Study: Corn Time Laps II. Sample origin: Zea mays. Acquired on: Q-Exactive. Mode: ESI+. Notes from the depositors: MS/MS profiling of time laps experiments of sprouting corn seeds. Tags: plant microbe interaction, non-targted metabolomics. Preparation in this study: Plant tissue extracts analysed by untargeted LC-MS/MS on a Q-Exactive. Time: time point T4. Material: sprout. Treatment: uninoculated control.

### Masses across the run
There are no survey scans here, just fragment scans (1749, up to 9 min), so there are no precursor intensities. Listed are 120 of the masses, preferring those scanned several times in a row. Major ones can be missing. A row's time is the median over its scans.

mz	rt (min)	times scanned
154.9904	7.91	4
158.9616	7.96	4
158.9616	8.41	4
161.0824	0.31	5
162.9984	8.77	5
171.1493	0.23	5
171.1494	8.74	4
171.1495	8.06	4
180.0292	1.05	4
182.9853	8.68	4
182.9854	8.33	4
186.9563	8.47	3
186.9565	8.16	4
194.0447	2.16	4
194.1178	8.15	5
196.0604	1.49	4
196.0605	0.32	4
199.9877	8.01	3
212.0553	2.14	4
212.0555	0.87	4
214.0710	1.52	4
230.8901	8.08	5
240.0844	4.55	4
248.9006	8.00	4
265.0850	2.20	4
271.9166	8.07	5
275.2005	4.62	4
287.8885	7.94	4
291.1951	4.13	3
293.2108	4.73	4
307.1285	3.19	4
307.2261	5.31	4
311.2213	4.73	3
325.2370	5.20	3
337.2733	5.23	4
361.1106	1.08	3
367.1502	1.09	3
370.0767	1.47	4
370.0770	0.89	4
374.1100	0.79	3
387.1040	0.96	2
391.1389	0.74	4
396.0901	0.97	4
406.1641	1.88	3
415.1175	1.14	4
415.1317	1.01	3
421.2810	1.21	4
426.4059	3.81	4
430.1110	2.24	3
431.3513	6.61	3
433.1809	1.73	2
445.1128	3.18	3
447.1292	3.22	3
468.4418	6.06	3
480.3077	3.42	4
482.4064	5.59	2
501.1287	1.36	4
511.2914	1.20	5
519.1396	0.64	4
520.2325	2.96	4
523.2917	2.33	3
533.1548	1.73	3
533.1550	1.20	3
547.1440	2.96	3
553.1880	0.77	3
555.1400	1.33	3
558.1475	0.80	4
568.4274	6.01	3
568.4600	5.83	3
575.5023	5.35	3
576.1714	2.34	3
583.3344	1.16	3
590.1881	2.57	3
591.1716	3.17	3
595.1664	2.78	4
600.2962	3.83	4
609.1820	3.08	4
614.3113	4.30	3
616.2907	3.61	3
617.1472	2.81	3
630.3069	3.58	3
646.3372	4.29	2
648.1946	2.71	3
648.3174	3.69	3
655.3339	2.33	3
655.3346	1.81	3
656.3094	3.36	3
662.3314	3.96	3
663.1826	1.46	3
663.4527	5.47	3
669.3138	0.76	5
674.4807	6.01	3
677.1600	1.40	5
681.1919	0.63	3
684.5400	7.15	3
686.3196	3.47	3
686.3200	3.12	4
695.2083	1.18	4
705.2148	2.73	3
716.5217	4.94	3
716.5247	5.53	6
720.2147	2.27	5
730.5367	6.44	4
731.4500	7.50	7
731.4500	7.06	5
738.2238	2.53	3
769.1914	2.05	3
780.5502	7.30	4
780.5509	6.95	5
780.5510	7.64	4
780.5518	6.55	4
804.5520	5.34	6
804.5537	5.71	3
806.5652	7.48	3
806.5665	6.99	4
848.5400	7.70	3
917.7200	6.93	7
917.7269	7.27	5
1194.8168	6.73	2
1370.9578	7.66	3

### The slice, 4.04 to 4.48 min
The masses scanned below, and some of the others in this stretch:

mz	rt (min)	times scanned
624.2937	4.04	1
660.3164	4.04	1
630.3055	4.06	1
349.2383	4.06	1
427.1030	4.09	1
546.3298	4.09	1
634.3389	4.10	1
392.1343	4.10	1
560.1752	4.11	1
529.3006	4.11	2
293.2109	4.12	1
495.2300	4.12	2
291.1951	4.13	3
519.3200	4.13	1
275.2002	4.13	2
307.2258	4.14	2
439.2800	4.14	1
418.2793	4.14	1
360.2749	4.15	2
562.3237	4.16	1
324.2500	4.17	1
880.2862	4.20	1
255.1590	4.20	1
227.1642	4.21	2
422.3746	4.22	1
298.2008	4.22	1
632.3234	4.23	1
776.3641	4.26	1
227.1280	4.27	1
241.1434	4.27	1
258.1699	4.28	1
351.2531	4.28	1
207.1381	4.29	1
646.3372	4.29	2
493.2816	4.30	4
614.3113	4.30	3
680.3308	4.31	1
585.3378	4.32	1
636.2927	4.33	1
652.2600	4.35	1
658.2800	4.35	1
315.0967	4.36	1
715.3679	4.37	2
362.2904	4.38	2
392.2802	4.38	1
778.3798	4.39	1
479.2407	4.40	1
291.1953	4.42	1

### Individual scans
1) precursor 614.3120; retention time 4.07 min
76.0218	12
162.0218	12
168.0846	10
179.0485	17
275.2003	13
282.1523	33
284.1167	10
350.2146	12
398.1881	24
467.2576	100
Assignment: C29H48N3O9S+; most likely C29H47N3O9S as [M+H]+. No structure assigned. Estimated probability 0.72. Likely class: Carboxylic acids and derivatives. This scan alone may not settle the call.
Peak formulas, by exact mass:
- 467.2576: C24H39N2O5S+
- 398.1881: C19H30N2O5S+•
- 350.2146: C20H32NO2S+
- 284.1167: C10H22NO6S+
- 282.1523: C15H24NO2S+
- 275.2003: C18H27O2+
- 168.0846: C9H14NS+
- 162.0218: C5H8NO3S+
- 76.0218: C2H6NS+

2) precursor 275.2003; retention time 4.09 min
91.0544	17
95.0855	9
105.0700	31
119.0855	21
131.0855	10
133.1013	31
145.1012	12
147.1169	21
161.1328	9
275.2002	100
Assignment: Ion formula C18H27O2+; adduct and structure open. Estimated probability 1.00. Likely class: Fatty Acyls.
Peak formulas, by exact mass:
- 275.2002: C18H27O2+ (precursor)
- 161.1328: C12H17+
- 147.1169: C11H15+
- 145.1012: C11H13+
- 133.1013: C10H13+
- 131.0855: C10H11+
- 119.0855: C9H11+
- 105.0700: C8H9+
- 95.0855: C7H11+
- 91.0544: C7H7+

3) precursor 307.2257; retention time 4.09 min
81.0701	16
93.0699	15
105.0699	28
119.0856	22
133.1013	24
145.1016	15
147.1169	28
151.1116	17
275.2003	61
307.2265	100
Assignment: Ion formula C19H31O3+; adduct and structure open. Estimated probability 1.00.
Peak formulas, by exact mass:
- 307.2265: C19H31O3+ (precursor)
- 275.2003: C18H27O2+ (CH4O lost)
- 151.1116: C10H15O+
- 147.1169: C11H15+
- 145.1016: C11H13+
- 133.1013: C10H13+
- 119.0856: C9H11+
- 105.0699: C8H9+
- 93.0699: C7H9+
- 81.0701: C6H9+

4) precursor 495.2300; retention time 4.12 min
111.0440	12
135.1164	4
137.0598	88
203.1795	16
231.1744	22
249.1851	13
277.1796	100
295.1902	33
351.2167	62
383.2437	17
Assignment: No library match. Candidate ion formulas, none certain: C19H35N4O11+ 0.26.

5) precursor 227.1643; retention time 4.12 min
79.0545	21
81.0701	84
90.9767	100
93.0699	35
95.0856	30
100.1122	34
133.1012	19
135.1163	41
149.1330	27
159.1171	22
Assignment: C13H23O3+; most likely C13H22O3 as [M+H]+. No structure assigned. Estimated probability 0.73.
Peak formulas, by exact mass:
- 159.1171: C12H15+
- 149.1330: C11H17+ (C2H6O3 lost)
- 135.1163: C10H15+ (C3H8O3 lost)
- 133.1012: C10H13+
- 95.0856: C7H11+
- 93.0699: C7H9+
- 81.0701: C6H9+
- 79.0545: C6H7+

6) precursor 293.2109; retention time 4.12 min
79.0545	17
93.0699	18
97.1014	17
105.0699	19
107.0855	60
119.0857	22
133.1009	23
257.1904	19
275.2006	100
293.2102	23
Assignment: Ion formula C18H29O3+; adduct and structure open. Estimated probability 1.00.
Peak formulas, by exact mass:
- 293.2102: C18H29O3+ (precursor)
- 275.2006: C18H27O2+ (H2O lost)
- 257.1904: C18H25O+ (2 H2O lost)
- 133.1009: C10H13+
- 119.0857: C9H11+
- 107.0855: C8H11+
- 105.0699: C8H9+
- 97.1014: C7H13+
- 93.0699: C7H9+
- 79.0545: C6H7+

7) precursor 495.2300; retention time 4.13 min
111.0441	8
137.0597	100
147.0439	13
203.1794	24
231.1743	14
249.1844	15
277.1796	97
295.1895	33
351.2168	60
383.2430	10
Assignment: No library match. Candidate ion formulas, none certain: C19H35N4O11+ 0.21. Small ions: 111.0441 C6H7O2+.

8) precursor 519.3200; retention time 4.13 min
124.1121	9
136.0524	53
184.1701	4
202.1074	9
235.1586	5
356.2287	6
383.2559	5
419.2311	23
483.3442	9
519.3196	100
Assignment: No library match. No confident formula. Precursor loses HCl to 483.3442. Small ions: 124.1121 C8H14N+.

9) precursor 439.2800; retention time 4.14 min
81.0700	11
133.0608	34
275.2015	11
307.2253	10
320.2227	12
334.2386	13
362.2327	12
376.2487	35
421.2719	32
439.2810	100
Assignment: Best ion formula, uncertain: C23H39N2O6+. Estimated probability 0.87.
Peak formulas, by exact mass:
- 439.2810: C23H39N2O6+ (precursor)
- 421.2719: C23H37N2O5+ (H2O lost)
- 376.2487: C22H34NO4+ (CH5NO2 lost)
- 362.2327: C21H32NO4+ (C2H7NO2 lost)
- 334.2386: C20H32NO3+
- 320.2227: C19H30NO3+
- 275.2015: C18H27O2+
- 133.0608: C4H9N2O3+
- 81.0700: C6H9+

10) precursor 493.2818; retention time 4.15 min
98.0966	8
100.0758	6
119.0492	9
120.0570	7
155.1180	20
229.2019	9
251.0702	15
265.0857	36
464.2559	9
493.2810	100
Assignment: [M+H]+ of C28H36N4O4; a weak lead is O=C1C2c3cc(ccc3OC2c2ccc(O)cc2)C2CC(O)=NCCCN1CCCCNCCCN2 or something close to it. Estimated probability 0.52. Likely class: 2-arylbenzofuran flavonoids.
Peak formulas, by exact mass:
- 493.2810: C28H37N4O4+ (precursor)
- 464.2559: C27H34N3O4+ (CH3N lost)
- 265.0857: C17H13O3+
- 251.0702: C16H11O3+
- 229.2019: C11H25N4O+
- 155.1180: C8H15N2O+
- 120.0570: C8H8O+•
- 119.0492: C8H7O+
- 100.0758: C5H10NO+
- 98.0966: C6H12N+
Candidates for C28H36N4O4 [M+H]+, with the chance of each:
- O=C1C2c3cc(ccc3OC2c2ccc(O)cc2)C2CC(O)=NCCCN1CCCCNCCCN2: 0.35
- O=C1CC2NCCCNCCCCN(CCCN1)C(=O)C=Cc1ccc(O)c(c1)Oc1ccc2cc1: 0.12
- O=C1CC2NCCCNCCCCN(CCCN1)C(=O)C1c3c(cccc32)OC1c1ccc(O)cc1: 0.11
- O=C1CC2NCCCCNCCCN(CCCN1)C(=O)C1c3cc2ccc3OC1c1ccc(O)cc1: 0.06
- not listed: 0.36

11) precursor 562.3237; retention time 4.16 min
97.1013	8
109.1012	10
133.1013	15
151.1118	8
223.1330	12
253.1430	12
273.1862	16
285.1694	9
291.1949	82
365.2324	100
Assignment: Best ion formula, uncertain: C27H48NO11+. Estimated probability 0.77.
Peak formulas, by exact mass:
- 365.2324: C21H33O5+
- 291.1949: C18H27O3+
- 285.1694: C15H25O5+
- 273.1862: C18H25O2+
- 253.1430: C14H21O4+
- 223.1330: C13H19O3+
- 151.1118: C10H15O+
- 133.1013: C10H13+
- 109.1012: C8H13+
- 97.1013: C7H13+

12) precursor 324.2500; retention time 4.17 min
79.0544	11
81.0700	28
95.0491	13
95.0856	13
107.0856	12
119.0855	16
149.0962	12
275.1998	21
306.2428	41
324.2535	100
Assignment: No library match. No confident formula. Small ions: 119.0855 C9H11+, 107.0856 C8H11+, 95.0856 C7H11+, 95.0491 C6H7O+, 81.0700 C6H9+, 79.0544 C6H7+.

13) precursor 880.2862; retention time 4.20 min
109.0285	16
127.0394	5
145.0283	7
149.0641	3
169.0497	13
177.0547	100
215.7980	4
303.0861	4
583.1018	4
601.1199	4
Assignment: [M+NH4]+ of C40H46O21; a weak lead is COc1cc(C=CC(=O)OCC2OC(COC(C)=O)(OC3OC(COC(C)=O)C(O)C(OC(C)=O)C3OC(C)=O)C(OC(=O)C=Cc3ccc(O)c(OC)c3)C2O)ccc1O or something close to it. Estimated probability 0.53. Likely class: Carboxylic acids and derivatives.
Peak formulas, by exact mass:
- 303.0861: C16H15O6+
- 177.0547: C10H9O3+
- 169.0497: C8H9O4+
- 145.0283: C9H5O2+
- 127.0394: C6H7O3+
- 109.0285: C6H5O2+

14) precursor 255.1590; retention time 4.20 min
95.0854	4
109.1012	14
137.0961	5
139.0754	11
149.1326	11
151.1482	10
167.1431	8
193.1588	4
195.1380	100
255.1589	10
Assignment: Ion formula C14H23O4+; adduct and structure open. Estimated probability 0.99.
Peak formulas, by exact mass:
- 255.1589: C14H23O4+ (precursor)
- 195.1380: C12H19O2+ (C2H4O2 lost)
- 193.1588: C13H21O+ (CH2O3 lost)
- 167.1431: C11H19O+ (C3H4O3 lost)
- 151.1482: C11H19+
- 149.1326: C11H17+
- 139.0754: C8H11O2+
- 137.0961: C9H13O+
- 109.1012: C8H13+
- 95.0854: C7H11+

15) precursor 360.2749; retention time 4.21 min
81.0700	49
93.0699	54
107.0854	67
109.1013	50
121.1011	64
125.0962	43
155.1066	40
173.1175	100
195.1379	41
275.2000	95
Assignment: C19H38NO5+; most likely C19H34O5 as [M+NH4]+. No structure assigned. Estimated probability 0.92.
Peak formulas, by exact mass:
- 275.2000: C18H27O2+
- 195.1379: C12H19O2+
- 173.1175: C9H17O3+
- 155.1066: C9H15O2+
- 125.0962: C8H13O+
- 121.1011: C9H13+
- 109.1013: C8H13+
- 107.0854: C8H11+
- 93.0699: C7H9+
- 81.0700: C6H9+

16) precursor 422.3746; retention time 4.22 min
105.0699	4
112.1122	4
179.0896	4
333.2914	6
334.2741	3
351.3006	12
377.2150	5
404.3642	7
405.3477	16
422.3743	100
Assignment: Ion formula C25H48N3O2+; adduct and structure open. Estimated probability 1.00.
Peak formulas, by exact mass:
- 422.3743: C25H48N3O2+ (precursor)
- 405.3477: C25H45N2O2+ (NH3 lost)
- 404.3642: C25H46N3O+ (H2O lost)
- 351.3006: C21H39N2O2+ (C4H9N lost)
- 334.2741: C21H36NO2+ (C4H12N2 lost)
- 333.2914: C21H37N2O+ (C4H11NO lost)
- 112.1122: C7H14N+
- 105.0699: C8H9+

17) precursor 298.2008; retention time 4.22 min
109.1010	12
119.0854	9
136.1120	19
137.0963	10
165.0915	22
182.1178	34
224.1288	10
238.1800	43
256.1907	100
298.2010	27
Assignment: Best ion formula, uncertain: C16H28NO4+. Estimated probability 0.81.
Peak formulas, by exact mass:
- 298.2010: C16H28NO4+ (precursor)
- 256.1907: C14H26NO3+ (C2H2O lost)
- 238.1800: C14H24NO2+ (C2H4O2 lost)
- 224.1288: C12H18NO3+ (C4H10O lost)
- 182.1178: C10H16NO2+
- 165.0915: C10H13O2+
- 137.0963: C9H13O+
- 136.1120: C9H14N+
- 119.0854: C9H11+
- 109.1010: C8H13+

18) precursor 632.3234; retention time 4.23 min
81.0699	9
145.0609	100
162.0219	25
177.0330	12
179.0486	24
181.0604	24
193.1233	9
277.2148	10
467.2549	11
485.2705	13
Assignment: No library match. No confident formula. Small ions: 145.0609 C5H9N2O3+, 81.0699 C6H9+.

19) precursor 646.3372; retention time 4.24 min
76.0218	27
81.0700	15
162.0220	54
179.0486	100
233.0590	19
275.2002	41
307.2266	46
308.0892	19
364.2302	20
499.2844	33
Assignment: Best ion formula, uncertain: C30H52N3O10S+. Estimated probability 0.57. Likely class: Carboxylic acids and derivatives.
Peak formulas, by exact mass:
- 499.2844: C25H43N2O6S+
- 364.2302: C21H34NO2S+
- 307.2266: C19H31O3+
- 275.2002: C18H27O2+
- 162.0220: C5H8NO3S+
- 81.0700: C6H9+
- 76.0218: C2H6NS+
Candidates for C30H51N3O10S [M+H]+, with the chance of each:
- S-(9-hydroxy-PGA1)-glutathione, CCCCCC(O)C=CC1C(SCC(NC(=O)CCC(N)C(=O)O)C(=O)NCC(=O)O)CC(O)C1CCCCCCC(=O)O: 0.15
- S-(11-hydroxy-9-deoxy-delta12-PGD2)-glutathione, CCCCCC(O)CC(SCC(NC(=O)CCC(N)C(=O)O)C(=O)NCC(=O)O)C1C(O)CCC1CC=CCCCC(=O)O: 0.12
- not listed: 0.73

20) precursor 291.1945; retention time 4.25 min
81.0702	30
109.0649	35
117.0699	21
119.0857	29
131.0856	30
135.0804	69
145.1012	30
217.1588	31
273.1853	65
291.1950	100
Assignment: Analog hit: 8-[3-oxo-2-[(E)-pent-2-enyl]cyclopenten-1-yl]octanoic acid | CCC=CCC1=C(CCCCCCCC(=O)O)CCC1=O | [M+H]+ | delta -2.0157 | -H2. That gives C18H26O3 ([M+H]+). Treat the relationship as a lead only.
Peak formulas, by exact mass:
- 291.1950: C18H27O3+ (precursor)
- 273.1853: C18H25O2+ (H2O lost)
- 145.1012: C11H13+
- 135.0804: C9H11O+
- 131.0856: C10H11+
- 119.0857: C9H11+
- 117.0699: C9H9+
- 109.0649: C7H9O+
- 81.0702: C6H9+

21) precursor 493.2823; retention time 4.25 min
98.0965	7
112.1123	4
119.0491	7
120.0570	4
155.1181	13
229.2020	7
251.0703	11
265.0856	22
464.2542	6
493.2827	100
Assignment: [M+H]+ of C28H36N4O4; a weak lead is O=C1C2c3cc(ccc3OC2c2ccc(O)cc2)C2CC(O)=NCCCN1CCCCNCCCN2 or something close to it. Estimated probability 0.52. Likely class: 2-arylbenzofuran flavonoids.
Peak formulas, by exact mass:
- 493.2827: C28H37N4O4+ (precursor)
- 464.2542: C27H34N3O4+ (CH3N lost)
- 265.0856: C17H13O3+
- 251.0703: C16H11O3+
- 229.2020: C11H25N4O+
- 155.1181: C8H15N2O+
- 120.0570: C8H8O+•
- 119.0491: C8H7O+
- 112.1123: C7H14N+
- 98.0965: C6H12N+
Candidates for C28H36N4O4 [M+H]+, with the chance of each:
- O=C1C2c3cc(ccc3OC2c2ccc(O)cc2)C2CC(O)=NCCCN1CCCCNCCCN2: 0.35
- O=C1CC2NCCCNCCCCN(CCCN1)C(=O)C=Cc1ccc(O)c(c1)Oc1ccc2cc1: 0.12
- O=C1CC2NCCCNCCCCN(CCCN1)C(=O)C1c3c(cccc32)OC1c1ccc(O)cc1: 0.11
- O=C1CC2NCCCCNCCCN(CCCN1)C(=O)C1c3cc2ccc3OC1c1ccc(O)cc1: 0.06
- not listed: 0.36

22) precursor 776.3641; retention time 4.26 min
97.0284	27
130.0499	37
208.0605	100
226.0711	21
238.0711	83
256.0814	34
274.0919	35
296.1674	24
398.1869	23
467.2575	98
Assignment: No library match. No confident formula. Small ions: 130.0499 C5H8NO3+, 97.0284 C5H5O2+.

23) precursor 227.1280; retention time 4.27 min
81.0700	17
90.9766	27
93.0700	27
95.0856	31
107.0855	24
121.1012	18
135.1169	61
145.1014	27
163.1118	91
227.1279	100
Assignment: Ion formula C12H19O4+; adduct and structure open. Estimated probability 1.00.
Peak formulas, by exact mass:
- 227.1279: C12H19O4+ (precursor)
- 163.1118: C11H15O+ (CH2O2 + H2O lost)
- 145.1014: C11H13+
- 135.1169: C10H15+ (C2H4O4 lost)
- 121.1012: C9H13+
- 107.0855: C8H11+
- 95.0856: C7H11+
- 93.0700: C7H9+
- 81.0700: C6H9+

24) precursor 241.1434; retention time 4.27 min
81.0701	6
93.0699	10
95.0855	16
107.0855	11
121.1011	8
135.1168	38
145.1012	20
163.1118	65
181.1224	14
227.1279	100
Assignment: C13H21O4+; most likely C13H20O4 as [M+H]+. No structure assigned. Estimated probability 0.99.
Peak formulas, by exact mass:
- 227.1279: C12H19O4+ (CH2 lost)
- 181.1224: C11H17O2+ (C2H4O2 lost)
- 163.1118: C11H15O+ (C2H6O3 lost)
- 145.1012: C11H13+
- 135.1168: C10H15+
- 121.1011: C9H13+
- 107.0855: C8H11+
- 95.0855: C7H11+
- 93.0699: C7H9+
- 81.0701: C6H9+

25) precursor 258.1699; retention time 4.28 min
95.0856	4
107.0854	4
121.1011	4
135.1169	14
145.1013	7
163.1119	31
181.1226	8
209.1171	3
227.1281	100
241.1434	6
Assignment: Elutes with scan 24, and together they fit one molecule, C13H20O4, as [M+H]+ there and [M+NH4]+ here. That would make the ion C13H24NO4+.
Peak formulas, by exact mass:
- 241.1434: C13H21O4+ (NH3 lost)
- 227.1281: C12H19O4+ (CH5N lost)
- 181.1226: C11H17O2+ (C2H7NO2 lost)
- 163.1119: C11H15O+
- 145.1013: C11H13+
- 135.1169: C10H15+
- 107.0854: C8H11+
- 95.0856: C7H11+

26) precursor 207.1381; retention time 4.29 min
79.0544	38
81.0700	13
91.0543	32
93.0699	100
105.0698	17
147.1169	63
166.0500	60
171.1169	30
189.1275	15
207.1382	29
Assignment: Ion formula C13H19O2+; adduct and structure open. Estimated probability 1.00.
Peak formulas, by exact mass:
- 207.1382: C13H19O2+ (precursor)
- 189.1275: C13H17O+ (H2O lost)
- 171.1169: C13H15+ (2 H2O lost)
- 147.1169: C11H15+ (C2H4O2 lost)
- 105.0698: C8H9+
- 93.0699: C7H9+
- 91.0543: C7H7+
- 81.0700: C6H9+
- 79.0544: C6H7+

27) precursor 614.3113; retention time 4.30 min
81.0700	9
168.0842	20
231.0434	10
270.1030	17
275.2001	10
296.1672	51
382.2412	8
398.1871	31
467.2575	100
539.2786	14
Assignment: C29H48N3O9S+; most likely C29H47N3O9S as [M+H]+. No structure assigned. Estimated probability 0.80. Likely class: Carboxylic acids and derivatives. This ion alone may not settle the call.
Peak formulas, by exact mass:
- 539.2786: C27H43N2O7S+ (C2H5NO2 lost)
- 467.2575: C24H39N2O5S+
- 398.1871: C19H30N2O5S+•
- 382.2412: C21H36NO3S+
- 296.1672: C16H26NO2S+
- 275.2001: C18H27O2+
- 270.1030: C18H12N3+
- 168.0842: C9H14NS+
- 81.0700: C6H9+

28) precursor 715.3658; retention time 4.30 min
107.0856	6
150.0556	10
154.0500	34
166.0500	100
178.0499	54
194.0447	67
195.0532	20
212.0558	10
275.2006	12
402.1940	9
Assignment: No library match. No confident formula. Small ions: 154.0500 C7H8NO3+, 107.0856 C8H11+.

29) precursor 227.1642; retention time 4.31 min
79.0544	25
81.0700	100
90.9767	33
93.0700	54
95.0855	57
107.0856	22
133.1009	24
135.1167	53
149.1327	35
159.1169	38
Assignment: C13H23O3+; most likely C13H22O3 as [M+H]+. No structure assigned. Estimated probability 0.92.
Peak formulas, by exact mass:
- 159.1169: C12H15+
- 149.1327: C11H17+ (C2H6O3 lost)
- 135.1167: C10H15+ (C3H8O3 lost)
- 133.1009: C10H13+
- 107.0856: C8H11+
- 95.0855: C7H11+
- 93.0700: C7H9+
- 81.0700: C6H9+
- 79.0544: C6H7+

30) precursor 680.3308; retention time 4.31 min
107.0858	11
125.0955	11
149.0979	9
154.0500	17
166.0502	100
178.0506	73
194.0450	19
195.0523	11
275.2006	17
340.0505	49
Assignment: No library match. Candidate ion formulas, none certain: C34H50NO13+ 0.09. Small ions: 154.0500 C7H8NO3+, 107.0858 C8H11+.

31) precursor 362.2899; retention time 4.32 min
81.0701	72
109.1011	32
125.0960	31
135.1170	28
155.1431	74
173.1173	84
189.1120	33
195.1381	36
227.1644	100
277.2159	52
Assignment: Ion formula C19H40NO5+; adduct and structure open. Estimated probability 0.94.
Peak formulas, by exact mass:
- 277.2159: C18H29O2+
- 195.1381: C12H19O2+
- 189.1120: C9H17O4+
- 173.1173: C9H17O3+
- 155.1431: C10H19O+
- 135.1170: C10H15+
- 125.0960: C8H13O+
- 109.1011: C8H13+
- 81.0701: C6H9+

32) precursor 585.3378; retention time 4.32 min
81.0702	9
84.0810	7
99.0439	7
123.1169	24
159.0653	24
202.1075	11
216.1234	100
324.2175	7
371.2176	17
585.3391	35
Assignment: Best ion formula, uncertain: C29H49N2O10+. Estimated probability 0.58.
Peak formulas, by exact mass:
- 585.3391: C29H49N2O10+ (precursor)
- 371.2176: C18H31N2O6+
- 324.2175: C18H30NO4+
- 216.1234: C10H18NO4+
- 202.1075: C9H16NO4+
- 159.0653: C7H11O4+
- 123.1169: C9H15+
- 99.0439: C5H7O2+
- 84.0810: C5H10N+
- 81.0702: C6H9+

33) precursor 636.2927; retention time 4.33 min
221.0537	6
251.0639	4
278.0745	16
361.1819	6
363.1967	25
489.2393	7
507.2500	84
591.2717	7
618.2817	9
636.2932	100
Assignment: This mass peaks at the same time as that of scan 1, and together they fit one molecule, C29H47N3O9S, as [M+H]+ there and [M+Na]+ here. So this ion is probably C29H47N3NaO9S+.
Peak formulas, by exact mass:
- 636.2932: C29H47N3NaO9S+ (precursor)
- 618.2817: C29H45N3NaO8S+ (H2O lost)
- 591.2717: C28H44N2NaO8S+ (CH3NO lost)
- 507.2500: C24H40N2NaO6S+
- 489.2393: C24H38N2NaO5S+
- 221.0537: C8H10N2NaO4+

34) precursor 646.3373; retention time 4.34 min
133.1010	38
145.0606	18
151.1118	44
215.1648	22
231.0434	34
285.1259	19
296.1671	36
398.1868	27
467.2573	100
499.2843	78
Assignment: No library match. Candidate ion formulas, none certain: C30H52N3O10S+ 0.18. Small ions: 151.1118 C10H15O+, 145.0606 C5H9N2O3+, 133.1010 C10H13+.

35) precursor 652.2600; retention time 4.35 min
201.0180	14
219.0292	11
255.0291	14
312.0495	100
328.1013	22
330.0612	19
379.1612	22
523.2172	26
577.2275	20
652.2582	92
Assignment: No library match. Candidate ion formulas, none certain: C31H42NO14+ 0.67. Under C31H42NO14+: assigned product ions: 577.2275 C29H37O12+, 523.2172 C26H35O11+, 379.1612 C16H27O10+, 330.0612 C16H12NO7+, 328.1013 C14H18NO8+, 312.0495 C16H10NO6+, 219.0292 C11H7O5+. Precursor loses C2H5NO2 to 577.2275, C5H7NO3 to 523.2172.

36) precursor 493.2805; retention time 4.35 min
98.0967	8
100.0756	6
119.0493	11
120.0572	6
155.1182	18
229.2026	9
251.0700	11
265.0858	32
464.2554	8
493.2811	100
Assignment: [M+H]+ of C28H36N4O4; a weak lead is O=C1C2c3cc(ccc3OC2c2ccc(O)cc2)C2CC(O)=NCCCN1CCCCNCCCN2 or something close to it. Estimated probability 0.52. Likely class: 2-arylbenzofuran flavonoids.
Peak formulas, by exact mass:
- 493.2811: C28H37N4O4+ (precursor)
- 464.2554: C27H34N3O4+ (CH3N lost)
- 265.0858: C17H13O3+
- 251.0700: C16H11O3+
- 229.2026: C11H25N4O+
- 155.1182: C8H15N2O+
- 120.0572: C8H8O+•
- 119.0493: C8H7O+
- 100.0756: C5H10NO+
- 98.0967: C6H12N+
Candidates for C28H36N4O4 [M+H]+, with the chance of each:
- O=C1C2c3cc(ccc3OC2c2ccc(O)cc2)C2CC(O)=NCCCN1CCCCNCCCN2: 0.35
- O=C1CC2NCCCNCCCCN(CCCN1)C(=O)C=Cc1ccc(O)c(c1)Oc1ccc2cc1: 0.12
- O=C1CC2NCCCNCCCCN(CCCN1)C(=O)C1c3c(cccc32)OC1c1ccc(O)cc1: 0.11
- O=C1CC2NCCCCNCCCN(CCCN1)C(=O)C1c3cc2ccc3OC1c1ccc(O)cc1: 0.06
- not listed: 0.36

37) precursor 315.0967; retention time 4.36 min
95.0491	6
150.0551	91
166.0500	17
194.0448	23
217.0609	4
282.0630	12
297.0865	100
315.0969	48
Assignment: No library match. Candidate ion formulas, none certain: C16H15N2O5+ 0.73. Top candidate: [M+H]+ of C16H14N2O5. Under C16H15N2O5+: fragment formulas: 297.0865 C16H13N2O4+, 194.0448 C9H8NO4+, 166.0500 C8H8NO3+, 150.0551 C8H8NO2+, 95.0491 C6H7O+. Precursor loses H2O to 297.0865.

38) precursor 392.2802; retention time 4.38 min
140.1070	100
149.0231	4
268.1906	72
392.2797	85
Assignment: Formula only (level 4): C23H37NO4, [M+H]+.
Peak formulas, by exact mass:
- 392.2797: C23H38NO4+ (precursor)
- 268.1906: C15H26NO3+
- 149.0231: C8H5O3+
- 140.1070: C8H14NO+

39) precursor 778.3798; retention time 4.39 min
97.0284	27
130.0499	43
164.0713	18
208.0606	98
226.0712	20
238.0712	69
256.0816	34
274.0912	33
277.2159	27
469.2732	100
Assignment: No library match. No confident formula. Small ions: 130.0499 C5H8NO3+, 97.0284 C5H5O2+.

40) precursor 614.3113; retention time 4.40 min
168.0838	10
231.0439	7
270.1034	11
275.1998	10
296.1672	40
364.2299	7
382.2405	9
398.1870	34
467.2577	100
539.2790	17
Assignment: C29H48N3O9S+; most likely C29H47N3O9S as [M+H]+. No structure assigned. This ion alone may not settle the call. Estimated probability 0.79.
Peak formulas, by exact mass:
- 539.2790: C27H43N2O7S+ (C2H5NO2 lost)
- 467.2577: C24H39N2O5S+
- 398.1870: C19H30N2O5S+•
- 382.2405: C21H36NO3S+
- 364.2299: C21H34NO2S+
- 296.1672: C16H26NO2S+
- 275.1998: C18H27O2+
- 270.1034: C18H12N3+
- 168.0838: C9H14NS+

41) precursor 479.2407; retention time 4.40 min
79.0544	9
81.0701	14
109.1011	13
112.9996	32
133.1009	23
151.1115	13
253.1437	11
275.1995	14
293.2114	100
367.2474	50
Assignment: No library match. Candidate ion formulas, none certain: C22H40O9P+ 0.73; C27H36NaO6+ 0.24. Top candidate: [M+H]+ of C22H39O9P. Under C22H40O9P+: fragments: 367.2474 C21H35O5+, 293.2114 C18H29O3+, 275.1995 C18H27O2+, 253.1437 C14H21O4+, 151.1115 C10H15O+, 133.1009 C10H13+, 112.9996 CH6O4P+, 109.1011 C8H13+, 81.0701 C6H9+, 79.0544 C6H7+.

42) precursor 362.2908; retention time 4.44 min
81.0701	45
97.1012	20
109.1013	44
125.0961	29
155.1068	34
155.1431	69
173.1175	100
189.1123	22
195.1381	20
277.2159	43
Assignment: Tentatively the lipid FA 19:1;O3 (C19H36O5, [M+NH4]+). Estimated probability 0.69.
Peak formulas, by exact mass:
- 277.2159: C18H29O2+
- 195.1381: C12H19O2+
- 189.1123: C9H17O4+
- 173.1175: C9H17O3+
- 155.1431: C10H19O+
- 155.1068: C9H15O2+
- 125.0961: C8H13O+
- 109.1013: C8H13+
- 97.1012: C7H13+
- 81.0701: C6H9+

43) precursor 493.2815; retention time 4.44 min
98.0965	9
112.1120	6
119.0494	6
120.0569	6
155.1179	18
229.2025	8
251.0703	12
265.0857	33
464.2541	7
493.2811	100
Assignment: [M+H]+ of C28H36N4O4; a weak lead is O=C1C2c3cc(ccc3OC2c2ccc(O)cc2)C2CC(O)=NCCCN1CCCCNCCCN2 or something close to it. Estimated probability 0.52. Likely class: 2-arylbenzofuran flavonoids.
Peak formulas, by exact mass:
- 493.2811: C28H37N4O4+ (precursor)
- 464.2541: C27H34N3O4+ (CH3N lost)
- 265.0857: C17H13O3+
- 251.0703: C16H11O3+
- 229.2025: C11H25N4O+
- 155.1179: C8H15N2O+
- 120.0569: C8H8O+•
- 119.0494: C8H7O+
- 112.1120: C7H14N+
- 98.0965: C6H12N+
Candidates for C28H36N4O4 [M+H]+, with the chance of each:
- O=C1C2c3cc(ccc3OC2c2ccc(O)cc2)C2CC(O)=NCCCN1CCCCNCCCN2: 0.35
- O=C1CC2NCCCNCCCCN(CCCN1)C(=O)C=Cc1ccc(O)c(c1)Oc1ccc2cc1: 0.12
- O=C1CC2NCCCNCCCCN(CCCN1)C(=O)C1c3c(cccc32)OC1c1ccc(O)cc1: 0.11
- O=C1CC2NCCCCNCCCN(CCCN1)C(=O)C1c3cc2ccc3OC1c1ccc(O)cc1: 0.06
- not listed: 0.36

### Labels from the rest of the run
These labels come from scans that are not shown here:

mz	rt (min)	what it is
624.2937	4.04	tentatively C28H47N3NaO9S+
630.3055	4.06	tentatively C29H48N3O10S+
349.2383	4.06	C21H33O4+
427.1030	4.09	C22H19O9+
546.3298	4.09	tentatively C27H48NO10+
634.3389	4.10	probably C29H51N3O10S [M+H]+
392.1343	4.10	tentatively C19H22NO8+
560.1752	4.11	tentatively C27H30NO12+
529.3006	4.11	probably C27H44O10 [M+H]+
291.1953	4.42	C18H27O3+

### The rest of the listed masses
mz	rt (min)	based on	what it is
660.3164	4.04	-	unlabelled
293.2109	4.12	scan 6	C18H29O3+
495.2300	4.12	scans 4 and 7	unlabelled
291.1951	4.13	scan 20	probably C18H26O3 [M+H]+
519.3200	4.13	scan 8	unlabelled
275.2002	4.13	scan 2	C18H27O2+
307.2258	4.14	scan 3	C19H31O3+
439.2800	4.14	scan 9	tentatively C23H39N2O6+
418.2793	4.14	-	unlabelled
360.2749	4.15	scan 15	probably C19H34O5 [M+NH4]+
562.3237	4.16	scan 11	tentatively C27H48NO11+
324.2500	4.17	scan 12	unlabelled
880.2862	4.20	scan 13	tentatively COc1cc(C=CC(=O)OCC2OC(COC(C)=O)(OC3OC(COC(C)=O)C(O)C(OC(C)=O)C3OC(C)=O)C(OC(=O)C=Cc3ccc(O)c(OC)c3)C2O)ccc1O or an isomer, C40H46O21 [M+NH4]+
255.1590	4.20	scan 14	C14H23O4+
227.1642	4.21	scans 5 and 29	probably C13H22O3 [M+H]+
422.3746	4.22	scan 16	C25H48N3O2+
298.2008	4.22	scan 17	tentatively C16H28NO4+
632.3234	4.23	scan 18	unlabelled
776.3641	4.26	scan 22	unlabelled
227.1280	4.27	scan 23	C12H19O4+
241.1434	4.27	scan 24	probably C13H20O4 [M+H]+
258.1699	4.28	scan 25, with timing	probably [M+NH4]+ of the molecule that gives 241.1434 (C13H20O4)
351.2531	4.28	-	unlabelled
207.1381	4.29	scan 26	C13H19O2+
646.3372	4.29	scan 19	tentatively C30H52N3O10S+
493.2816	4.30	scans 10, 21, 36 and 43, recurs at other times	tentatively O=C1C2c3cc(ccc3OC2c2ccc(O)cc2)C2CC(O)=NCCCN1CCCCNCCCN2 or an isomer, C28H36N4O4 [M+H]+ (perhaps background, or a peak's tail)
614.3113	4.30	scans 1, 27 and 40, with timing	probably [M+H]+ of the molecule that gives 636.2927 (C29H47N3O9S)
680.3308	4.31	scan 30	unlabelled
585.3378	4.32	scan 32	tentatively C29H49N2O10+
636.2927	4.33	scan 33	probably C29H47N3O9S [M+Na]+
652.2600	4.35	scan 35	unlabelled
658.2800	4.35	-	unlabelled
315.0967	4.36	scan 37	unlabelled
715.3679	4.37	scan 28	unlabelled
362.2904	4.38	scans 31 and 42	tentatively FA 19:1;O3, C19H36O5 [M+NH4]+
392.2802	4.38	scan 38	probably C23H37NO4 [M+H]+
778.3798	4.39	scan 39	unlabelled
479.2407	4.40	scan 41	unlabelled

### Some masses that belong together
- At 4.27 min, 2 masses probably come from one molecule, C13H20O4: 241.1434 [M+H]+ and 258.1699 [M+NH4]+.
- At 4.33 min, 2 masses probably come from one molecule, C29H47N3O9S: 636.2927 [M+Na]+ and 614.3113 [M+H]+.